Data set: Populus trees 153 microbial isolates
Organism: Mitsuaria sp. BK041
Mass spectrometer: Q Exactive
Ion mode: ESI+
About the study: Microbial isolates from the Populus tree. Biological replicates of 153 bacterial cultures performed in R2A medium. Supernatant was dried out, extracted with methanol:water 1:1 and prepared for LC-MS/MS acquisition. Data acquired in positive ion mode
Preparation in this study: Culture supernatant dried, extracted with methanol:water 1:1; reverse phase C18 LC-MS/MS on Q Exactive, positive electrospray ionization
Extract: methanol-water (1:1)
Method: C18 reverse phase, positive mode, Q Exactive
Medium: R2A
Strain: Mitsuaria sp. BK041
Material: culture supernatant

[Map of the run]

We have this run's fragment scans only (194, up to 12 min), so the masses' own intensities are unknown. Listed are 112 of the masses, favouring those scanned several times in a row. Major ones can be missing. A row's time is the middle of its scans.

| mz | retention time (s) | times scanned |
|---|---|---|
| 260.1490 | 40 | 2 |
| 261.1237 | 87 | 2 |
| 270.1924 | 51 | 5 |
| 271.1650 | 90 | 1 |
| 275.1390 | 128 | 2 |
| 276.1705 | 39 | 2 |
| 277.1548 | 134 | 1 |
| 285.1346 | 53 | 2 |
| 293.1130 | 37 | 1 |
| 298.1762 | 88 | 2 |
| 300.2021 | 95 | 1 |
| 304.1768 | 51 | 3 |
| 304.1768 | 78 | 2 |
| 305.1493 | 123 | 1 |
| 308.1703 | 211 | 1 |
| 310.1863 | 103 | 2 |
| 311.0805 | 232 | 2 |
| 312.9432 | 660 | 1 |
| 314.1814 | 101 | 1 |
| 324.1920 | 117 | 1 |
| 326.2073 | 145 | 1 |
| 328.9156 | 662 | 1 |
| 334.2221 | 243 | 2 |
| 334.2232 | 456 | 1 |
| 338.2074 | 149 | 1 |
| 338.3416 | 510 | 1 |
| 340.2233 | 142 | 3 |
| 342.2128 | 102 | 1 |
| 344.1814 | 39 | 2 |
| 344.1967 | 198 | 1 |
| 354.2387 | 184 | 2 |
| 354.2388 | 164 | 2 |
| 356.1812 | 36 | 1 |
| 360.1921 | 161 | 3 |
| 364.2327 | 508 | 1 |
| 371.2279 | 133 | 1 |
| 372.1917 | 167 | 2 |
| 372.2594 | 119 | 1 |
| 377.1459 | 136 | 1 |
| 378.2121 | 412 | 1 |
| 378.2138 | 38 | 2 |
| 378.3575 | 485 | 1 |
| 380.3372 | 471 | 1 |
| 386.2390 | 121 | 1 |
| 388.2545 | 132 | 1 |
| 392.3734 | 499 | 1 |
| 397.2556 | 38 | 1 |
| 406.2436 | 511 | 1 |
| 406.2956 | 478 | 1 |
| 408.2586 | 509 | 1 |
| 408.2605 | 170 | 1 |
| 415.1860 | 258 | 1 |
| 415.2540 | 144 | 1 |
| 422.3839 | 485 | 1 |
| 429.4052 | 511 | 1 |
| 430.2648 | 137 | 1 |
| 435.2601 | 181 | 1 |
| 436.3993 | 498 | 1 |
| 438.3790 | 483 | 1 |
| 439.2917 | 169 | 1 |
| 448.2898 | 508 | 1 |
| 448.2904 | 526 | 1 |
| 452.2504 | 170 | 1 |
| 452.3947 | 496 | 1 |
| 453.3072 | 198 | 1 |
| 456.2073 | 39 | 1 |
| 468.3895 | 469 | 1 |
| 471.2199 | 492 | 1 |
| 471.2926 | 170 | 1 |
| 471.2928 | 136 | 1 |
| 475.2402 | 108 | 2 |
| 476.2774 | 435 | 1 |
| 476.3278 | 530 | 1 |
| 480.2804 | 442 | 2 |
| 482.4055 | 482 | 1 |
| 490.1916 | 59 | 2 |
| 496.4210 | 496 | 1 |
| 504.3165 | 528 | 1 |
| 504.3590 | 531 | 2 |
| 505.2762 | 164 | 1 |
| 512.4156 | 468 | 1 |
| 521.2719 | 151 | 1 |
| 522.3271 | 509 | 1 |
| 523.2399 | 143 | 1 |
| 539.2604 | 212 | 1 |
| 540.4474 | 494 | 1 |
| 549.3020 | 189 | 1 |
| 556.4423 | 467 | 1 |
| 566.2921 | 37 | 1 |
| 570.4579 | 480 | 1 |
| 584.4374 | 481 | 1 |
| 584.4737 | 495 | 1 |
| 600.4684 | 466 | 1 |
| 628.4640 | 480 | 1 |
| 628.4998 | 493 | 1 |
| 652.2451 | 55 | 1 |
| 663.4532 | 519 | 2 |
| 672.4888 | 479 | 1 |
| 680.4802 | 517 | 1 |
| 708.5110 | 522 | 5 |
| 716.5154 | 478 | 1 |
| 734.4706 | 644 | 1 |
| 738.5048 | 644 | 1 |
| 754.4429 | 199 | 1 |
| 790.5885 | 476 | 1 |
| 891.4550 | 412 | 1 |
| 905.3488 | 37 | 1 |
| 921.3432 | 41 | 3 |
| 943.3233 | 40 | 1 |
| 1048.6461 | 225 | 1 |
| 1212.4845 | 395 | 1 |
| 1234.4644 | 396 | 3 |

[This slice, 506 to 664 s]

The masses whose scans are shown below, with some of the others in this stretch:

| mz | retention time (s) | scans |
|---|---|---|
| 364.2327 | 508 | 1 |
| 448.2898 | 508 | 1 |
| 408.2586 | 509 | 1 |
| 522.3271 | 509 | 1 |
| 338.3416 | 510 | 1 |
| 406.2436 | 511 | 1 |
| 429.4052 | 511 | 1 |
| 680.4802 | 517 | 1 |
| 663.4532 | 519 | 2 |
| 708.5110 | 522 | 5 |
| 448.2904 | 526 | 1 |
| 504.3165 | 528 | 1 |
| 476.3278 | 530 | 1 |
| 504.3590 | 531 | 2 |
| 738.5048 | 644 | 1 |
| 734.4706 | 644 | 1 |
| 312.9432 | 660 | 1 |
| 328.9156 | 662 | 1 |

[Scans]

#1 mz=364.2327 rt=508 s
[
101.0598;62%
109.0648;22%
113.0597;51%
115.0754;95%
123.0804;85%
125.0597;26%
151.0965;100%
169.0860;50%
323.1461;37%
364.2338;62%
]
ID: C17H34NO7+; most likely C17H30O7 as [M+NH4]+. No structure assigned. (p = 0.86).
Assigned peaks: 364.2338: C17H34NO7+ (precursor) | 169.0860: C9H13O3+ | 151.0965: C6H15O4+ | 125.0597: C7H9O2+ | 123.0804: C8H11O+ | 115.0754: C6H11O2+ | 113.0597: C6H9O2+ | 109.0648: C7H9O+ | 101.0598: C5H9O2+

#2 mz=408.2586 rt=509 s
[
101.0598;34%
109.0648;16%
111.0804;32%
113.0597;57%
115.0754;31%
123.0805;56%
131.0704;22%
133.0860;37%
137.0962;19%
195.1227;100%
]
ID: Tentative formulas, best first: C19H38NO8+ 0.67. Top candidate: [M+NH4]+ of C19H34O8. Under C19H38NO8+: assigned product ions: 195.1227 C8H19O5+, 137.0962 C9H13O+, 131.0704 C6H11O3+, 123.0805 C8H11O+, 115.0754 C6H11O2+, 113.0597 C6H9O2+, 111.0804 C7H11O+, 109.0648 C7H9O+, 101.0598 C5H9O2+.

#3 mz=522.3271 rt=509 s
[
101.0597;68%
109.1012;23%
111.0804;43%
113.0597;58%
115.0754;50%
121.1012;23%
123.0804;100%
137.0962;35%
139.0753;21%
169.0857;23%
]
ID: Tentative composition C25H48NO10+. (p = 0.52).
Assigned peaks: 169.0857: C9H13O3+ | 139.0753: C8H11O2+ | 137.0962: C9H13O+ | 123.0804: C8H11O+ | 121.1012: C9H13+ | 115.0754: C6H11O2+ | 113.0597: C6H9O2+ | 111.0804: C7H11O+ | 109.1012: C8H13+ | 101.0597: C5H9O2+

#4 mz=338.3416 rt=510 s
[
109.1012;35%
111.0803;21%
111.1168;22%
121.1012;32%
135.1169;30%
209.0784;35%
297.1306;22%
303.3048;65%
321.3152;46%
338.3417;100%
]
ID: Tentatively the lipid FA 22:1 amide (C22H43NO, [M+H]+). (p = 0.58).
Assigned peaks: 338.3417: C22H44NO+ (precursor) | 321.3152: C22H41O+ | 303.3048: C22H39+ | 135.1169: C10H15+ | 121.1012: C9H13+ | 111.1168: C8H15+ | 111.0803: C7H11O+ | 109.1012: C8H13+

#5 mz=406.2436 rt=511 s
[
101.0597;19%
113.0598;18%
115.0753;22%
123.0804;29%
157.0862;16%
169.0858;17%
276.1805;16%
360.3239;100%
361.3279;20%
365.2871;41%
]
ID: Tentative composition C19H36NO8+. This spectrum alone may not be enough to confirm it. (p = 0.63).
Assigned peaks: 276.1805: C13H26NO5+ | 169.0858: C9H13O3+ | 157.0862: C8H13O3+ | 123.0804: C8H11O+ | 115.0753: C6H11O2+ | 113.0598: C6H9O2+ | 101.0597: C5H9O2+

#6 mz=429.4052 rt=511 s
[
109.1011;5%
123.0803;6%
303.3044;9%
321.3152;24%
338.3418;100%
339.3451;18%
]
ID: Tentative composition C25H53N2O3+. (p = 0.75).
Assigned peaks: 338.3418: C22H44NO+ | 321.3152: C22H41O+ | 303.3044: C22H39+ | 123.0803: C8H11O+ | 109.1011: C8H13+

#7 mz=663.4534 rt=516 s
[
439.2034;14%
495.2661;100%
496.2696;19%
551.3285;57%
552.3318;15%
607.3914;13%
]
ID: Likely Tris(2,4-di-tert-butylphenyl)phosphate, CC(C)(C)c1ccc(OP(=O)(Oc2ccc(C(C)(C)C)cc2C(C)(C)C)Oc2ccc(C(C)(C)C)cc2C(C)(C)C)c(C(C)(C)C)c1 (C42H63O4P, [M+H]+). (p = 0.84). Class: Organic phosphoric acids and derivatives.
Candidates for C42H63O4P [M+H]+, with the chance of each: Tris(2,4-di-tert-butylphenyl)phosphate, CC(C)(C)c1ccc(OP(=O)(Oc2ccc(C(C)(C)C)cc2C(C)(C)C)Oc2ccc(C(C)(C)C)cc2C(C)(C)C)c(C(C)(C)C)c1, p=84% | something else, p=16%
Assigned peaks: 607.3914: C38H56O4P+ | 551.3285: C34H48O4P+ | 495.2661: C30H40O4P+ | 439.2034: C26H32O4P+

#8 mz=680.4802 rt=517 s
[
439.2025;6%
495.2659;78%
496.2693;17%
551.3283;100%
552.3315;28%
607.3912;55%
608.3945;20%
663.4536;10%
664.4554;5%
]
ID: Comes out with scan 7, and the two masses fit one molecule, C42H63O4P, as [M+H]+ there and [M+NH4]+ here. Likely Tris(2,4-di-tert-butylphenyl)phosphate, CC(C)(C)c1ccc(OP(=O)(Oc2ccc(C(C)(C)C)cc2C(C)(C)C)Oc2ccc(C(C)(C)C)cc2C(C)(C)C)c(C(C)(C)C)c1 (C42H63O4P, [M+NH4]+). (p = 0.80). Class: Organic phosphoric acids and derivatives.
Candidates for C42H63O4P [M+NH4]+, with the chance of each: Tris(2,4-di-tert-butylphenyl)phosphate, CC(C)(C)c1ccc(OP(=O)(Oc2ccc(C(C)(C)C)cc2C(C)(C)C)Oc2ccc(C(C)(C)C)cc2C(C)(C)C)c(C(C)(C)C)c1, p=80% | something else, p=20%
Assigned peaks: 663.4536: C42H64O4P+ | 607.3912: C38H56O4P+ | 551.3283: C34H48O4P+ | 495.2659: C30H40O4P+ | 439.2025: C26H32O4P+

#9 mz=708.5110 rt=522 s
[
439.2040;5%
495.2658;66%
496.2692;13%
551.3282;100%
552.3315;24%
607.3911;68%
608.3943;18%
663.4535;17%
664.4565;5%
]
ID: Losses from the precursor: C2H7N to 663.4535. Tentative formulas, best first: C44H71NO4P+ 0.11.

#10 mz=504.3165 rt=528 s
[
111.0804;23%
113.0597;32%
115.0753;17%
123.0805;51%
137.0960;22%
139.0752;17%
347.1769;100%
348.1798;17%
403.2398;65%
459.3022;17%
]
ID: Small ions: 137.0960 C9H13O+, 123.0805 C8H11O+, 115.0753 C6H11O2+, 113.0597 C6H9O2+, 111.0804 C7H11O+.

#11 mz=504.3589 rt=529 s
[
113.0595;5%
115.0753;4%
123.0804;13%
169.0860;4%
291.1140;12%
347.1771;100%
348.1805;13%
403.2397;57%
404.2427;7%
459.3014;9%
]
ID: Small ions: 123.0804 C8H11O+. Tentative formulas, best first: C32H46N3O2+ 0.42.

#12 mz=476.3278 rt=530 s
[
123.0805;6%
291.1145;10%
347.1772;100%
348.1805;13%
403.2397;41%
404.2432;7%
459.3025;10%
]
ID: Tentatively bis(2,4-ditert-butylphenyl) hydrogen phosphite, CC(C)(C)c1ccc(OP(O)Oc2ccc(C(C)(C)C)cc2C(C)(C)C)c(C(C)(C)C)c1 (C28H43O3P, [M+NH4]+). (p = 0.56). Class: Benzene and substituted derivatives.
Candidates for C28H43O3P [M+NH4]+, with the chance of each: bis(2,4-ditert-butylphenyl) hydrogen phosphite, CC(C)(C)c1ccc(OP(O)Oc2ccc(C(C)(C)C)cc2C(C)(C)C)c(C(C)(C)C)c1, p=56% | something else, p=44%
Assigned peaks: 459.3025: C28H44O3P+ | 403.2397: C24H36O3P+ | 347.1772: C20H28O3P+ | 291.1145: C16H20O3P+

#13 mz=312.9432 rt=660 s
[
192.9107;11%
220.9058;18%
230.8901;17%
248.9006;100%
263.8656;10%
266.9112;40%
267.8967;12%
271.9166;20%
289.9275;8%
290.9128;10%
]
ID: Likely inorganic or metal-containing ion. (p = 0.80)

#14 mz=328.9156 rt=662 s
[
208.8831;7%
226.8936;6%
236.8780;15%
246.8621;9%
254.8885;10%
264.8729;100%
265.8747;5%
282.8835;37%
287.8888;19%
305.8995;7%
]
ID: Likely inorganic or metal-containing ion. (p = 0.80)

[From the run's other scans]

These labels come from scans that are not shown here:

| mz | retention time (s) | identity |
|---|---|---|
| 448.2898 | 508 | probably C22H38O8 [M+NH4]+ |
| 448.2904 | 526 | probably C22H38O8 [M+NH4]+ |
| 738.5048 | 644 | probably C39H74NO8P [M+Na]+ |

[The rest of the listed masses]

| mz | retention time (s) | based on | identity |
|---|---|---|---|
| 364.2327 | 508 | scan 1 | probably C17H30O7 [M+NH4]+ |
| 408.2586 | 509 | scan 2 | not assigned |
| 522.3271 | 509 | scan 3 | tentatively C25H48NO10+ |
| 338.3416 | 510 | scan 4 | tentatively FA 22:1 amide, C22H43NO [M+H]+, usually a lab contaminant |
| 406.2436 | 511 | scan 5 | tentatively C19H36NO8+ |
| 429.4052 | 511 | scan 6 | tentatively C25H53N2O3+ |
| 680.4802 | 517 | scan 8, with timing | probably [M+NH4]+ of the molecule that gives 663.4532 (likely Tris(2,4-di-tert-butylphenyl)phosphate), usually a lab contaminant |
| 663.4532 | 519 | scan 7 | likely Tris(2,4-di-tert-butylphenyl)phosphate, C42H63O4P [M+H]+, usually a lab contaminant |
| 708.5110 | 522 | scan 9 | not assigned |
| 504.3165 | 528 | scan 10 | not assigned |
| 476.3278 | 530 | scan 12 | tentatively bis(2,4-ditert-butylphenyl) hydrogen phosphite, C28H43O3P [M+NH4]+, usually a lab contaminant |
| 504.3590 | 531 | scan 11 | not assigned |
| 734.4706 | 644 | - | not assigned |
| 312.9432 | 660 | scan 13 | probably an inorganic or metal-containing ion |
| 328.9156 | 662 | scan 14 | probably an inorganic or metal-containing ion |

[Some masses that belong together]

- At 519 s, 2 masses probably come from one molecule, likely Tris(2,4-di-tert-butylphenyl)phosphate (C42H63O4P), usually a lab contaminant: 663.4532 [M+H]+ and 680.4802 [M+NH4]+.